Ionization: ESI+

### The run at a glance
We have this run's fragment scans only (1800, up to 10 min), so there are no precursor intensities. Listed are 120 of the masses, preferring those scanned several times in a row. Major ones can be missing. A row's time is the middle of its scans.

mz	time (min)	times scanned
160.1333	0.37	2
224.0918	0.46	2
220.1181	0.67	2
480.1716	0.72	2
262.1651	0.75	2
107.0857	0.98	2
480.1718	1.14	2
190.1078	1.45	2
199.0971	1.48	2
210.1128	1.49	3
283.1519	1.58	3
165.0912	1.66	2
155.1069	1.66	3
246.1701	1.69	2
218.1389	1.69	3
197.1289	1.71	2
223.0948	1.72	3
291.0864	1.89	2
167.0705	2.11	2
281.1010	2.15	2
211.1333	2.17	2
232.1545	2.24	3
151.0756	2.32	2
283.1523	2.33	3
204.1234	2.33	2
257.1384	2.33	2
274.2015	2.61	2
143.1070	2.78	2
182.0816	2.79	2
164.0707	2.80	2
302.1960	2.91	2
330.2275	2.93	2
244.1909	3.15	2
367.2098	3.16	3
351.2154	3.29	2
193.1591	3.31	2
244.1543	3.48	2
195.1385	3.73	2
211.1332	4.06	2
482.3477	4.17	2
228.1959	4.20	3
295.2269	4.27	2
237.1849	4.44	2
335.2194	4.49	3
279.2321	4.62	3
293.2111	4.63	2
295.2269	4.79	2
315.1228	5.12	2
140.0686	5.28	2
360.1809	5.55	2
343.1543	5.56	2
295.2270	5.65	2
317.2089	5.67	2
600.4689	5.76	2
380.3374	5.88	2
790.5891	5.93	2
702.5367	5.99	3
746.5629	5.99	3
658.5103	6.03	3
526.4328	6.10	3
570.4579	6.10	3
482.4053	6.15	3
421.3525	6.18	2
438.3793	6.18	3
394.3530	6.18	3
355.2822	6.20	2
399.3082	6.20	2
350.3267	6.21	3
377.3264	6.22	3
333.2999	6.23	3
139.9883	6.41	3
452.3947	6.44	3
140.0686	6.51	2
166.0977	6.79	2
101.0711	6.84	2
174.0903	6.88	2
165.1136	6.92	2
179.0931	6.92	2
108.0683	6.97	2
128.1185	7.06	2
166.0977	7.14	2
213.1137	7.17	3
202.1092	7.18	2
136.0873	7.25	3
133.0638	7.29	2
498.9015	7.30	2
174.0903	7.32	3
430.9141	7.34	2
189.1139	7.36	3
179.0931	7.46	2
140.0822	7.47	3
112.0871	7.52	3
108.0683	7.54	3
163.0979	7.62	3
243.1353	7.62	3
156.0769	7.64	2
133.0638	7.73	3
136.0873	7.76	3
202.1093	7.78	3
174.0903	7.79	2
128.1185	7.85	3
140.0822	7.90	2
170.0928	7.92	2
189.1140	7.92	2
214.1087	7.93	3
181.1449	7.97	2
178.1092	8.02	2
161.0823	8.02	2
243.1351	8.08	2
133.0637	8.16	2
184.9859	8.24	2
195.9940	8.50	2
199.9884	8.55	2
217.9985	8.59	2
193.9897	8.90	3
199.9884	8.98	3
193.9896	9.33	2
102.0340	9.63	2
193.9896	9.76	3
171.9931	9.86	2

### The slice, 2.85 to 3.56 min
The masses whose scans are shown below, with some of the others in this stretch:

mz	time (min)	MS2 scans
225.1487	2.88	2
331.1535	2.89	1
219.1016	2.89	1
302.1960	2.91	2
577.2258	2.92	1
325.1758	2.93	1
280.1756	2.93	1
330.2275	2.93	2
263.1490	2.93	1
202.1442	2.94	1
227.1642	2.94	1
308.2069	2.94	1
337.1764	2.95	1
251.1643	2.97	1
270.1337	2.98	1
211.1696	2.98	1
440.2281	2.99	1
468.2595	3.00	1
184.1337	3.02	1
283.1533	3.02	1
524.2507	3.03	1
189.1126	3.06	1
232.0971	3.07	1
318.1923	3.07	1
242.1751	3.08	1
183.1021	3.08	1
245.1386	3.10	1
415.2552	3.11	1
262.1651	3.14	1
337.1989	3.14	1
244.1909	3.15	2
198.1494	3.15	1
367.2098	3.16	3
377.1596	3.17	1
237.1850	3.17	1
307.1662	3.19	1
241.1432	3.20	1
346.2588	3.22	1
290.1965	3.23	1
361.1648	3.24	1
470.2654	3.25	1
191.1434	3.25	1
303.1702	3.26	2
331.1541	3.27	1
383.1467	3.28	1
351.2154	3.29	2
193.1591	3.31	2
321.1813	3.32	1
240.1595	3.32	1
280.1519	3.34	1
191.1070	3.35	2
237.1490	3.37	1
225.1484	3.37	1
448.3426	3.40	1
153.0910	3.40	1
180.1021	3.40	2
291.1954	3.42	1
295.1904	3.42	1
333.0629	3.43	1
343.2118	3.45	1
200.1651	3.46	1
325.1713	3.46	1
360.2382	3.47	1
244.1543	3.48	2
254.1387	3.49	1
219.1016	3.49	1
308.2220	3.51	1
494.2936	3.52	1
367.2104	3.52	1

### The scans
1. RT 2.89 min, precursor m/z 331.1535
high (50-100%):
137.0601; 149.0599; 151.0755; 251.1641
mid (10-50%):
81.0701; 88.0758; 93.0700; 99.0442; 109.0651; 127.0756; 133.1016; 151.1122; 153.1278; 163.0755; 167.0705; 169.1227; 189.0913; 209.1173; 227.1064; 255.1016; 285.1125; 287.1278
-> Neutral losses: C2H6O to 285.1125. Fragments with one fitting formula: 169.1227 C10H17O2+, 153.1278 C10H17O+, 151.1122 C10H15O+, 137.0601 C8H9O2+, 133.1016 C10H13+, 127.0756 C7H11O2+, 109.0651 C7H9O+, 99.0442 C5H7O2+, 93.0700 C7H9+, 88.0758 C4H10NO+, 81.0701 C6H9+.

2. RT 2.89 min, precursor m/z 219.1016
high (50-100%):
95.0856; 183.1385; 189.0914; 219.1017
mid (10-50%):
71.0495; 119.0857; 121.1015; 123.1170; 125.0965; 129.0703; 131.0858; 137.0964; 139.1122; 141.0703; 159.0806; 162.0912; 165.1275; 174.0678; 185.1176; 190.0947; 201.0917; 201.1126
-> Composition C13H15O3+; not identified further. Estimated probability 1.00.
Peak assignments: 219.1017: precursor | 201.0917: C13H13O2+ | 189.0914: C12H13O2+ | 174.0678: C11H10O2+• | 159.0806: C11H11O+ | 141.0703: C11H9+ | 137.0964: C9H13O+ | 131.0858: C10H11+ | 129.0703: C10H9+ | 121.1015: C9H13+ | 119.0857: C9H11+ | 95.0856: C7H11+ | 71.0495: C4H7O+

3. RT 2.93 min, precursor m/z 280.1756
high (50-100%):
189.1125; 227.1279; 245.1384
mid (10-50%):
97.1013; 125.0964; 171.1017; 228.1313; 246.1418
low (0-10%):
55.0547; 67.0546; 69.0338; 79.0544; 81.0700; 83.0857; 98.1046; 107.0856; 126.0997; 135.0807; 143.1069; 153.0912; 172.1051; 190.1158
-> C12H26NO6+; most likely C12H22O6 as [M+NH4]+. No structure assigned. Estimated probability 1.00.
Peak assignments: 245.1384: C12H21O5+ | 227.1279: C12H19O4+ | 189.1125: C9H17O4+ | 171.1017: C9H15O3+ | 153.0912: C9H13O2+ | 135.0807: C9H11O+ | 125.0964: C8H13O+ | 107.0856: C8H11+ | 97.1013: C7H13+ | 83.0857: C6H11+ | 67.0546: C5H7+ | 55.0547: C4H7+

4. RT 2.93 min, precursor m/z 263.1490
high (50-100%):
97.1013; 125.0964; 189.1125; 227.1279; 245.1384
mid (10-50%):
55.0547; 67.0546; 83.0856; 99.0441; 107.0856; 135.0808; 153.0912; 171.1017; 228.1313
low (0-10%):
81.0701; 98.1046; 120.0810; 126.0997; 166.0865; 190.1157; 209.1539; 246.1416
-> Comes out with scan 3, and the two masses fit one molecule, C12H22O6, as [M+NH4]+ there and [M+H]+ here. Level 3: C12H22O6 | [M+H]+ | MG 9:1;O2 or isomer. Only the carbons, unsaturation and extra oxygens of the chain are known.
Peak assignments: 245.1384: C12H21O5+ | 227.1279: C12H19O4+ | 189.1125: C9H17O4+ | 171.1017: C9H15O3+ | 153.0912: C9H13O2+ | 135.0808: C9H11O+ | 125.0964: C8H13O+ | 107.0856: C8H11+ | 97.1013: C7H13+ | 83.0856: C6H11+ | 81.0701: C6H9+ | 67.0546: C5H7+ | 55.0547: C4H7+

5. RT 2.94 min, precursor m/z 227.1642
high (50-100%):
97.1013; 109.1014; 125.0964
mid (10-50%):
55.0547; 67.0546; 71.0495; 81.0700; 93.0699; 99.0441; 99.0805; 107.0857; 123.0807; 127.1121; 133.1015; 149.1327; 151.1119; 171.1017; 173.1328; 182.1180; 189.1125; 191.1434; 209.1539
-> C13H23O3+; most likely C13H22O3 as [M+H]+. No structure assigned. Estimated probability 0.83.
Peak assignments: 209.1539: C13H21O2+ | 191.1434: C13H19O+ | 173.1328: C13H17+ | 171.1017: C9H15O3+ | 151.1119: C10H15O+ | 149.1327: C11H17+ | 133.1015: C10H13+ | 127.1121: C8H15O+ | 125.0964: C8H13O+ | 123.0807: C8H11O+ | 109.1014: C8H13+ | 107.0857: C8H11+ | 99.0805: C6H11O+ | 99.0441: C5H7O2+ | 97.1013: C7H13+ | 93.0699: C7H9+ | 81.0700: C6H9+ | 71.0495: C4H7O+ | 67.0546: C5H7+ | 55.0547: C4H7+

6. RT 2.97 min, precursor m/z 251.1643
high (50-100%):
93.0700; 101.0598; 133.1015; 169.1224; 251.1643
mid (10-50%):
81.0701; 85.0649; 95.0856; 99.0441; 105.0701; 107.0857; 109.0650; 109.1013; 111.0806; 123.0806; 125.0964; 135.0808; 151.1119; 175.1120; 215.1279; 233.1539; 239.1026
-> Composition C15H23O3+; not identified further. Estimated probability 1.00.
Peak assignments: 251.1643: precursor | 233.1539: C15H21O2+ | 175.1120: C12H15O+ | 169.1224: C10H17O2+ | 151.1119: C10H15O+ | 135.0808: C9H11O+ | 133.1015: C10H13+ | 125.0964: C8H13O+ | 123.0806: C8H11O+ | 111.0806: C7H11O+ | 109.1013: C8H13+ | 109.0650: C7H9O+ | 107.0857: C8H11+ | 105.0701: C8H9+ | 101.0598: C5H9O2+ | 99.0441: C5H7O2+ | 95.0856: C7H11+ | 93.0700: C7H9+ | 85.0649: C5H9O+ | 81.0701: C6H9+

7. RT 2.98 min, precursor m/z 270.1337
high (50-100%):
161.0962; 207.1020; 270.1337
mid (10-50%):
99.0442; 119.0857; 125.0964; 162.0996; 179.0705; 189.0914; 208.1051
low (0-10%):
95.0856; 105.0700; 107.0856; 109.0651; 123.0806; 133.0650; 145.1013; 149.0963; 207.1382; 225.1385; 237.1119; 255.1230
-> C13H20NO5+; most likely C13H16O5 as [M+NH4]+. No structure assigned. Estimated probability 0.80.
Peak assignments: 270.1337: precursor | 207.1020: C12H15O3+ | 189.0914: C12H13O2+ | 179.0705: C10H11O3+ | 161.0962: C11H13O+ | 149.0963: C10H13O+ | 145.1013: C11H13+ | 133.0650: C9H9O+ | 125.0964: C8H13O+ | 123.0806: C8H11O+ | 119.0857: C9H11+ | 109.0651: C7H9O+ | 107.0856: C8H11+ | 105.0700: C8H9+ | 99.0442: C5H7O2+ | 95.0856: C7H11+

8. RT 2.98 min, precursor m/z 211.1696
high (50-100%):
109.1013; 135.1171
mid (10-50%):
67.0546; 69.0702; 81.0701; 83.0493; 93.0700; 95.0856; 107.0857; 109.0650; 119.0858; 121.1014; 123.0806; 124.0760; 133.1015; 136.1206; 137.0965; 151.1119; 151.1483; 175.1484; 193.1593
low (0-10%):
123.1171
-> Composition C13H23O2+; not identified further. Estimated probability 1.00.
Peak assignments: 193.1593: C13H21O+ | 175.1484: C13H19+ | 151.1483: C11H19+ | 151.1119: C10H15O+ | 137.0965: C9H13O+ | 135.1171: C10H15+ | 133.1015: C10H13+ | 123.1171: C9H15+ | 123.0806: C8H11O+ | 121.1014: C9H13+ | 109.1013: C8H13+ | 109.0650: C7H9O+ | 107.0857: C8H11+ | 95.0856: C7H11+ | 93.0700: C7H9+ | 83.0493: C5H7O+ | 81.0701: C6H9+ | 69.0702: C5H9+ | 67.0546: C5H7+

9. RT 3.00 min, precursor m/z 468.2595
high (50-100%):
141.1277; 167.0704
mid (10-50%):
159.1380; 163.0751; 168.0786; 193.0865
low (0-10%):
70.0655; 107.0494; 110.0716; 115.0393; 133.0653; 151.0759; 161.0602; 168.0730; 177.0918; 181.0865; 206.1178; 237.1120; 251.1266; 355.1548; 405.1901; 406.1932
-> C24H38NO8+; most likely C24H34O8 as [M+NH4]+. No structure assigned. Estimated probability 0.94.
Structure candidates for C24H34O8 [M+NH4]+, most likely first: COCC(Cc1cc(OC)c(O)c(OC)c1)C(COC)Cc1cc(OC)c(O)c(OC)c1 (in silico) 0.16 | none of these 0.84
Peak assignments: 355.1548: C21H23O5+ | 237.1120: C13H17O4+ | 206.1178: C12H16NO2+ | 193.0865: C11H13O3+ | 181.0865: C10H13O3+ | 177.0918: C11H13O2+ | 168.0786: C9H12O3+• | 167.0704: C9H11O3+ | 163.0751: C10H11O2+ | 161.0602: C10H9O2+ | 159.1380: C9H19O2+ | 151.0759: C9H11O2+ | 141.1277: C9H17O+ | 133.0653: C9H9O+ | 115.0393: C5H7O3+ | 107.0494: C7H7O+

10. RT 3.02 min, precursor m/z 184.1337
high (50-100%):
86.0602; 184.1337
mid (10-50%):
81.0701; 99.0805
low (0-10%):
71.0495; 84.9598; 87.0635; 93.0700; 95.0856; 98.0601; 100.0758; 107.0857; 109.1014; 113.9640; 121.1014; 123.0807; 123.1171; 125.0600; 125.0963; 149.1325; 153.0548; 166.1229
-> C10H18NO2+; most likely C10H17NO2 as [M+H]+. No structure assigned. Estimated probability 0.75.
Peak assignments: 184.1337: precursor | 166.1229: C10H16NO+ | 125.0963: C8H13O+ | 125.0600: C7H9O2+ | 123.1171: C9H15+ | 123.0807: C8H11O+ | 121.1014: C9H13+ | 109.1014: C8H13+ | 107.0857: C8H11+ | 100.0758: C5H10NO+ | 99.0805: C6H11O+ | 98.0601: C5H8NO+ | 95.0856: C7H11+ | 93.0700: C7H9+ | 86.0602: C4H8NO+ | 81.0701: C6H9+ | 71.0495: C4H7O+

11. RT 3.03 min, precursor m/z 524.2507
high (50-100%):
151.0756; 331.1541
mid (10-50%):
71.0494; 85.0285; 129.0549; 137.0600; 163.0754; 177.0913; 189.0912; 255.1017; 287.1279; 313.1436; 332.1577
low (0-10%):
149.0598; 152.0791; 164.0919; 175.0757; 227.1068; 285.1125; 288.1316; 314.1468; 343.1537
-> [M+NH4]+ of C26H34O10. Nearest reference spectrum Icariside E4, COc1cc(C2Oc3c(OC)cc(CCCO)cc3C2CO)ccc1OC1OC(C)C(O)C(O)C1O; the fit is partial, so an isomer is as likely.
Peak assignments: 343.1537: C20H23O5+ | 331.1541: C19H23O5+ | 313.1436: C19H21O4+ | 287.1279: C17H19O4+ | 285.1125: C17H17O4+ | 255.1017: C16H15O3+ | 227.1068: C15H15O2+ | 189.0912: C12H13O2+ | 177.0913: C11H13O2+ | 175.0757: C11H11O2+ | 164.0919: C6H14NO4+ | 163.0754: C10H11O2+ | 151.0756: C9H11O2+ | 149.0598: C9H9O2+ | 137.0600: C8H9O2+ | 129.0549: C6H9O3+ | 85.0285: C4H5O2+ | 71.0494: C4H7O+

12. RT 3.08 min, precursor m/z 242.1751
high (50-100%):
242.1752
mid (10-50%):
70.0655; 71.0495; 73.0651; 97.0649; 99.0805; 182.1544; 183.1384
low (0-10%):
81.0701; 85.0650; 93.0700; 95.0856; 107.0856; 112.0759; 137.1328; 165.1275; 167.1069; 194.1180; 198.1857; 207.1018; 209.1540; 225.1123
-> Composition C13H24NO3+; not identified further. Estimated probability 0.94.
Peak assignments: 242.1752: precursor | 198.1857: C12H24NO+ | 194.1180: C11H16NO2+ | 183.1384: C11H19O2+ | 182.1544: C11H20NO+ | 167.1069: C10H15O2+ | 165.1275: C11H17O+ | 137.1328: C10H17+ | 112.0759: C6H10NO+ | 107.0856: C8H11+ | 99.0805: C6H11O+ | 97.0649: C6H9O+ | 95.0856: C7H11+ | 93.0700: C7H9+ | 85.0650: C5H9O+ | 81.0701: C6H9+ | 73.0651: C4H9O+ | 71.0495: C4H7O+ | 70.0655: C4H8N+

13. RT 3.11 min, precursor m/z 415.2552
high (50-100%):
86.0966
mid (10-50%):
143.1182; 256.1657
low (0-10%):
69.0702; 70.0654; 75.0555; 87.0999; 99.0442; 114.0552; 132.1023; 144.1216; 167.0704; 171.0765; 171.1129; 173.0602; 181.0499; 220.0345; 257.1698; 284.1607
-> C19H35N4O6+; most likely C19H34N4O6 as [M+H]+. No structure assigned. Estimated probability 0.94. Class: Polypeptides.
Peak assignments: 284.1607: C13H22N3O4+ | 256.1657: C12H22N3O3+ | 171.0765: C7H11N2O3+ | 167.0704: C9H11O3+ | 143.1182: C7H15N2O+ | 114.0552: C5H8NO2+ | 86.0966: C5H12N+

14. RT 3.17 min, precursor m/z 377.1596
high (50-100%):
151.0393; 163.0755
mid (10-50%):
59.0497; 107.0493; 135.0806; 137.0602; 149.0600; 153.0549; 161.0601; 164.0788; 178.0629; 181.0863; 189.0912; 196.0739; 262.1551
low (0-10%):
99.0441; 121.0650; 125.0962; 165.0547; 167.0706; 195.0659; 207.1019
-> Composition C20H25O7+; not identified further. Estimated probability 1.00.
Peak assignments: 207.1019: C12H15O3+ | 196.0739: C10H12O4+• | 195.0659: C10H11O4+ | 189.0912: C12H13O2+ | 181.0863: C10H13O3+ | 178.0629: C10H10O3+• | 167.0706: C9H11O3+ | 165.0547: C9H9O3+ | 163.0755: C10H11O2+ | 161.0601: C10H9O2+ | 153.0549: C8H9O3+ | 151.0393: C8H7O3+ | 149.0600: C9H9O2+ | 137.0602: C8H9O2+ | 135.0806: C9H11O+ | 125.0962: C8H13O+ | 121.0650: C8H9O+ | 107.0493: C7H7O+ | 99.0441: C5H7O2+ | 59.0497: C3H7O+

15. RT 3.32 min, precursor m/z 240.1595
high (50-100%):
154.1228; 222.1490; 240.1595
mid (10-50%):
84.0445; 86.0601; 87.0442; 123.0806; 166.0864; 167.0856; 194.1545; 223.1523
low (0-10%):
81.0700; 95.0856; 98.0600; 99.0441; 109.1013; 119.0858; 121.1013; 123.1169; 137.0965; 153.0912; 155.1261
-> C13H22NO3+; most likely C13H21NO3 as [M+H]+. No structure assigned. Estimated probability 0.81.
Peak assignments: 240.1595: precursor | 222.1490: C13H20NO2+ | 194.1545: C12H20NO+ | 166.0864: C9H12NO2+ | 154.1228: C9H16NO+ | 153.0912: C9H13O2+ | 137.0965: C9H13O+ | 123.1169: C9H15+ | 123.0806: C8H11O+ | 121.1013: C9H13+ | 119.0858: C9H11+ | 109.1013: C8H13+ | 99.0441: C5H7O2+ | 98.0600: C5H8NO+ | 95.0856: C7H11+ | 87.0442: C4H7O2+ | 86.0601: C4H8NO+ | 84.0445: C4H6NO+ | 81.0700: C6H9+

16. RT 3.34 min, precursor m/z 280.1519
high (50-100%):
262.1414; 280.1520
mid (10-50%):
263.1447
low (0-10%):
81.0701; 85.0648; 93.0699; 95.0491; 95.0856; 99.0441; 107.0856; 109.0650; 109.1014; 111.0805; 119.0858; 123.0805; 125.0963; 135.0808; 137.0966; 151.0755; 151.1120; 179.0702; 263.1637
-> Composition C13H23NNaO4+; not identified further. This ion alone may not settle the call. Estimated probability 0.95.
Peak assignments: 280.1520: precursor | 262.1414: C13H21NNaO3+ | 179.0702: C10H11O3+ | 151.1120: C10H15O+ | 151.0755: C9H11O2+ | 137.0966: C9H13O+ | 135.0808: C9H11O+ | 125.0963: C8H13O+ | 123.0805: C8H11O+ | 119.0858: C9H11+ | 111.0805: C7H11O+ | 109.1014: C8H13+ | 109.0650: C7H9O+ | 107.0856: C8H11+ | 99.0441: C5H7O2+ | 95.0856: C7H11+ | 95.0491: C6H7O+ | 93.0699: C7H9+ | 85.0648: C5H9O+ | 81.0701: C6H9+

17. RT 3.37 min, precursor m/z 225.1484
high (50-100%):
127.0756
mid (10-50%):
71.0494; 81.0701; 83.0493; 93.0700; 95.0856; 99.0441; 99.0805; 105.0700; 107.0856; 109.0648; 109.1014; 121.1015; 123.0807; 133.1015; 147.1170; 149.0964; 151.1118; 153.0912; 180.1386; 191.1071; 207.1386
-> Composition C13H21O3+; not identified further. Estimated probability 1.00.
Peak assignments: 207.1386: C13H19O2+ | 191.1071: C12H15O2+ | 153.0912: C9H13O2+ | 151.1118: C10H15O+ | 149.0964: C10H13O+ | 147.1170: C11H15+ | 133.1015: C10H13+ | 127.0756: C7H11O2+ | 123.0807: C8H11O+ | 121.1015: C9H13+ | 109.1014: C8H13+ | 109.0648: C7H9O+ | 107.0856: C8H11+ | 105.0700: C8H9+ | 99.0805: C6H11O+ | 99.0441: C5H7O2+ | 95.0856: C7H11+ | 93.0700: C7H9+ | 83.0493: C5H7O+ | 81.0701: C6H9+ | 71.0494: C4H7O+

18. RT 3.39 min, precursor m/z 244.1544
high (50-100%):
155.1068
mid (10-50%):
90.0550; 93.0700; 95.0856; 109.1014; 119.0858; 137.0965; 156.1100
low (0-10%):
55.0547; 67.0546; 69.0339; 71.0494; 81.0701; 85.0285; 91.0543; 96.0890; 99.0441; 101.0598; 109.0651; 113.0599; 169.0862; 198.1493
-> Composition C12H22NO4+; not identified further. Estimated probability 1.00.
Peak assignments: 169.0862: C9H13O3+ | 155.1068: C9H15O2+ | 137.0965: C9H13O+ | 119.0858: C9H11+ | 113.0599: C6H9O2+ | 109.1014: C8H13+ | 101.0598: C5H9O2+ | 95.0856: C7H11+ | 93.0700: C7H9+ | 90.0550: C3H8NO2+ | 85.0285: C4H5O2+ | 81.0701: C6H9+ | 71.0494: C4H7O+ | 69.0339: C4H5O+ | 67.0546: C5H7+

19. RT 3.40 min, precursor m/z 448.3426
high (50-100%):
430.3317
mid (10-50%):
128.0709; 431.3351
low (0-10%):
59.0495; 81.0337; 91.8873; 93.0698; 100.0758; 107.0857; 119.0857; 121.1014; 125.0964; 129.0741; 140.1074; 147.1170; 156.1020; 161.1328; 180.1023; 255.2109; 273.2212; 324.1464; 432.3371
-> Composition C27H46NO4+; not identified further. Estimated probability 1.00. Class: Steroids and steroid derivatives.
Peak assignments: 430.3317: C27H44NO3+ | 161.1328: C12H17+ | 128.0709: C6H10NO2+ | 100.0758: C5H10NO+

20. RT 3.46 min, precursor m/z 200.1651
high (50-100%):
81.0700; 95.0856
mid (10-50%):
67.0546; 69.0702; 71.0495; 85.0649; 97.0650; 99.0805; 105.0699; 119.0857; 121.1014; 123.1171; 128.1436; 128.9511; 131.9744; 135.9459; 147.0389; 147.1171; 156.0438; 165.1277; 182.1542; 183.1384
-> Composition C11H22NO2+; not identified further. Estimated probability 0.96.
Peak assignments: 183.1384: C11H19O2+ | 182.1542: C11H20NO+ | 165.1277: C11H17O+ | 147.1171: C11H15+ | 123.1171: C9H15+ | 121.1014: C9H13+ | 119.0857: C9H11+ | 105.0699: C8H9+ | 99.0805: C6H11O+ | 97.0650: C6H9O+ | 95.0856: C7H11+ | 85.0649: C5H9O+ | 81.0700: C6H9+ | 71.0495: C4H7O+ | 69.0702: C5H9+ | 67.0546: C5H7+

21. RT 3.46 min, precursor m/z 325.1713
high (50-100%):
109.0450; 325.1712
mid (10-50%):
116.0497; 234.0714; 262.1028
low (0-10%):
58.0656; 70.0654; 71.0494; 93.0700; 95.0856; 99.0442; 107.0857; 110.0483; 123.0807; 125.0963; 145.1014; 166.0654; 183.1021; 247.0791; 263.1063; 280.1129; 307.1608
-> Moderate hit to Citalopram, c1(C#N)ccc2c(c1)COC2(CCCN(C)C)c1ccc(F)cc1; C20H21FN2O as [M+H]+. The formula is firmer than the structure.
Peak assignments: 325.1712: precursor | 307.1608: C20H20FN2+ | 280.1129: C18H15FNO+ | 262.1028: C18H13FN+ | 166.0654: C12H8N+ | 116.0497: C8H6N+ | 109.0450: C7H6F+

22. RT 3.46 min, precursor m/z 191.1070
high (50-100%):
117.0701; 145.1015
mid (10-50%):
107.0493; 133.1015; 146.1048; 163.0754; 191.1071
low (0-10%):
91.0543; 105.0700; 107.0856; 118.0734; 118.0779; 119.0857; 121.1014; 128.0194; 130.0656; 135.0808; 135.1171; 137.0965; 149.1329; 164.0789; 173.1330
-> Composition C12H15O2+; not identified further. Possibly formed in the source. Estimated probability 1.00.
Peak assignments: 191.1071: precursor | 163.0754: C10H11O2+ | 145.1015: C11H13+ | 133.1015: C10H13+ | 119.0857: C9H11+ | 117.0701: C9H9+ | 107.0493: C7H7O+ | 91.0543: C7H7+

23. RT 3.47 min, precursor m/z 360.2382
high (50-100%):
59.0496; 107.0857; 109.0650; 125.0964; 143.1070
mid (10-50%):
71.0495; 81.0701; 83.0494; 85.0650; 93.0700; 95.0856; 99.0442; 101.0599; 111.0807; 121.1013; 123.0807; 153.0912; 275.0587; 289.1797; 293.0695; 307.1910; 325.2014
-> C18H34NO6+; most likely C18H30O6 as [M+NH4]+. No structure assigned. Estimated probability 0.96.
Peak assignments: 325.2014: C18H29O5+ | 307.1910: C18H27O4+ | 289.1797: C18H25O3+ | 153.0912: C9H13O2+ | 143.1070: C8H15O2+ | 125.0964: C8H13O+ | 123.0807: C8H11O+ | 121.1013: C9H13+ | 111.0807: C7H11O+ | 109.0650: C7H9O+ | 107.0857: C8H11+ | 101.0599: C5H9O2+ | 99.0442: C5H7O2+ | 95.0856: C7H11+ | 93.0700: C7H9+ | 85.0650: C5H9O+ | 83.0494: C5H7O+ | 81.0701: C6H9+ | 71.0495: C4H7O+ | 59.0496: C3H7O+

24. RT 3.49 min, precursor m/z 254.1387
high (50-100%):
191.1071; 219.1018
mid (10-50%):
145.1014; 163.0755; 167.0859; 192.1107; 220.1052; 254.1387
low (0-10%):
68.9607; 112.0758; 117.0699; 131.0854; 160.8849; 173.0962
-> Ibuprofen carboxy acid, CC(Cc1ccc(C(C)C(=O)O)cc1)C(=O)O; C13H16O4, [M+NH4]+. No standard was run. Estimated probability 0.92. Class: Phenylpropanoic acids.
Structure candidates for C13H16O4 [M+NH4]+, most likely first: Ibuprofen carboxy acid, CC(Cc1ccc(C(C)C(=O)O)cc1)C(=O)O 0.92 | none of these 0.08
Peak assignments: 254.1387: precursor | 219.1018: C13H15O3+ | 191.1071: C12H15O2+ | 173.0962: C12H13O+ | 163.0755: C10H11O2+ | 145.1014: C11H13+

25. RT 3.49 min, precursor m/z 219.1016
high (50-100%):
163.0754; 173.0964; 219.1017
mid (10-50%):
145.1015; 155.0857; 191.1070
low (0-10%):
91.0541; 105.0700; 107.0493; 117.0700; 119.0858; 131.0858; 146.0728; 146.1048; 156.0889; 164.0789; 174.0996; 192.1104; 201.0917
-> Appears at about the same time as scan 24, and together they fit one molecule, C13H16O4, as [M+NH4]+ there and [M+H-H2O]+ here. So this ion is probably C13H15O3+.
Peak assignments: 219.1017: precursor | 191.1070: C12H15O2+ | 173.0964: C12H13O+ | 163.0754: C10H11O2+ | 155.0857: C12H11+ | 145.1015: C11H13+ | 117.0700: C9H9+ | 107.0493: C7H7O+

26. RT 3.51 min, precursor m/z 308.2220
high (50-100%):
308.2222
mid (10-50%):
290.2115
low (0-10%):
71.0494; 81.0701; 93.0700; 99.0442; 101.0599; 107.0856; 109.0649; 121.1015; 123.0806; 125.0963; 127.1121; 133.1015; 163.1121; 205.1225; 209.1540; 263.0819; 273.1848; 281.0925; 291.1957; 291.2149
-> Composition C18H30NO3+; not identified further. Estimated probability 1.00.
Peak assignments: 308.2222: precursor | 291.1957: C18H27O3+ | 290.2115: C18H28NO2+ | 273.1848: C18H25O2+ | 209.1540: C13H21O2+ | 205.1225: C13H17O2+ | 163.1121: C11H15O+ | 133.1015: C10H13+ | 127.1121: C8H15O+ | 125.0963: C8H13O+ | 123.0806: C8H11O+ | 121.1015: C9H13+ | 109.0649: C7H9O+ | 107.0856: C8H11+ | 101.0599: C5H9O2+ | 99.0442: C5H7O2+ | 93.0700: C7H9+ | 81.0701: C6H9+ | 71.0494: C4H7O+

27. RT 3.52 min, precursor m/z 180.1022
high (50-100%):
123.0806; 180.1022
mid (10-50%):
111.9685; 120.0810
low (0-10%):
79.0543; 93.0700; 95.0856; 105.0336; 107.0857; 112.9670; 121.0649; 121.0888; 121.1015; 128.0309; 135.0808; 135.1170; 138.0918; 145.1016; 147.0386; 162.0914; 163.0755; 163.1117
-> Composition C10H14NO2+; not identified further. Estimated probability 1.00.
Peak assignments: 180.1022: precursor | 163.0755: C10H11O2+ | 162.0914: C10H12NO+ | 138.0918: C8H12NO+ | 135.0808: C9H11O+ | 123.0806: C8H11O+ | 121.1015: C9H13+ | 121.0649: C8H9O+ | 120.0810: C8H10N+ | 107.0857: C8H11+ | 105.0336: C7H5O+ | 95.0856: C7H11+ | 93.0700: C7H9+ | 79.0543: C6H7+

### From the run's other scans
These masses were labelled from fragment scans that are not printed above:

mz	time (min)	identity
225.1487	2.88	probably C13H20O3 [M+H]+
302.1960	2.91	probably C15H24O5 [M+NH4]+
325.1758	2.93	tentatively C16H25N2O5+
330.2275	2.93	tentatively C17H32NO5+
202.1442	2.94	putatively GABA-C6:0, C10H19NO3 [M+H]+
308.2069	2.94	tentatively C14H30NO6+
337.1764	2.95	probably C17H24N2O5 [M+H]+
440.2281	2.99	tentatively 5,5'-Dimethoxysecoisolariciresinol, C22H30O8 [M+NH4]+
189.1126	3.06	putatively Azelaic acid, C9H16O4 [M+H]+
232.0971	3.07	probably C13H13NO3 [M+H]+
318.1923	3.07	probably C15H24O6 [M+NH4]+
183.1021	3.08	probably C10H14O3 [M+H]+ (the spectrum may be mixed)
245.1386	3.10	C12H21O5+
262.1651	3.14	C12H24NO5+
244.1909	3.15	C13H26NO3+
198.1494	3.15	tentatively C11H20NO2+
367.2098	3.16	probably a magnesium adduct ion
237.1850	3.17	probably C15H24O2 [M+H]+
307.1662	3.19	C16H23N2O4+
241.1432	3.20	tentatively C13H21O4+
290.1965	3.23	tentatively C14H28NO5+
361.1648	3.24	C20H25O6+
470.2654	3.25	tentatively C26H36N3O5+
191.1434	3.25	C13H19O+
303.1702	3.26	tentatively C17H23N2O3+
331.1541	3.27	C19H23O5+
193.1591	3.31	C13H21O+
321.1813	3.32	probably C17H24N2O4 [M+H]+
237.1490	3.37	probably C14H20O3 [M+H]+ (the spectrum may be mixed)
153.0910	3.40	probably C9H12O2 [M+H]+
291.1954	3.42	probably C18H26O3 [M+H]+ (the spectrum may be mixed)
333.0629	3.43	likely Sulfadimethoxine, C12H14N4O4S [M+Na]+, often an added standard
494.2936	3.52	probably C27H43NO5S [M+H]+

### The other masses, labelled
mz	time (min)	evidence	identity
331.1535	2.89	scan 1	unknown
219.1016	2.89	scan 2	C13H15O3+
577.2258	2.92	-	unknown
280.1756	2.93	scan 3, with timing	probably [M+NH4]+ of the molecule that gives 263.1490 (tentatively MG 9:1;O2 or an isomer)
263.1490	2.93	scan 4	tentatively MG 9:1;O2 or an isomer, C12H22O6 [M+H]+
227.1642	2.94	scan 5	probably C13H22O3 [M+H]+
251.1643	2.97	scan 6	C15H23O3+
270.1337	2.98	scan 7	probably C13H16O5 [M+NH4]+
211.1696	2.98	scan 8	C13H23O2+
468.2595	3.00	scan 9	probably C24H34O8 [M+NH4]+
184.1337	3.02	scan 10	probably C10H17NO2 [M+H]+
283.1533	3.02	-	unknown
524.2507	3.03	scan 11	tentatively Icariside E4 or an isomer, C26H34O10 [M+NH4]+
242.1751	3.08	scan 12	C13H24NO3+
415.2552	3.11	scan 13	probably C19H34N4O6 [M+H]+
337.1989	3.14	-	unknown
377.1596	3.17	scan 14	C20H25O7+
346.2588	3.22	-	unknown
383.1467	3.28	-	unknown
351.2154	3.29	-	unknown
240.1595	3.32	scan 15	probably C13H21NO3 [M+H]+
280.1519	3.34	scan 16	probably C13H23NNaO4+
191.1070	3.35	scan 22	C12H15O2+
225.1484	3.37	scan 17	C13H21O3+
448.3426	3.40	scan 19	C27H46NO4+
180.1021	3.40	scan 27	C10H14NO2+
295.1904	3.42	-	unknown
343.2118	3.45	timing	probably [M+H]+ of the molecule that gives 360.2382 (C18H30O6)
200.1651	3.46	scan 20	C11H22NO2+
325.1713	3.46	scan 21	tentatively Citalopram or an isomer, C20H21FN2O [M+H]+
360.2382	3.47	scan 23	probably C18H30O6 [M+NH4]+
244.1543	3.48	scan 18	C12H22NO4+
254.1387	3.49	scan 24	Ibuprofen carboxy acid, C13H16O4 [M+NH4]+
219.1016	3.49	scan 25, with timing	probably [M+H-H2O]+ of the molecule that gives 254.1387 (Ibuprofen carboxy acid)
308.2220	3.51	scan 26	C18H30NO3+
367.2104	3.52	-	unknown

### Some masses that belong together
- At 2.93 min, 2 masses probably come from one molecule, tentatively MG 9:1;O2 or an isomer (C12H22O6): 263.1490 [M+H]+ and 280.1756 [M+NH4]+.
- At 3.47 min, 2 masses probably come from one molecule, C18H30O6: 360.2382 [M+NH4]+ and 343.2118 [M+H]+.
- At 3.49 min, 2 masses probably come from one molecule, Ibuprofen carboxy acid (C13H16O4): 254.1387 [M+NH4]+ and 219.1016 [M+H-H2O]+.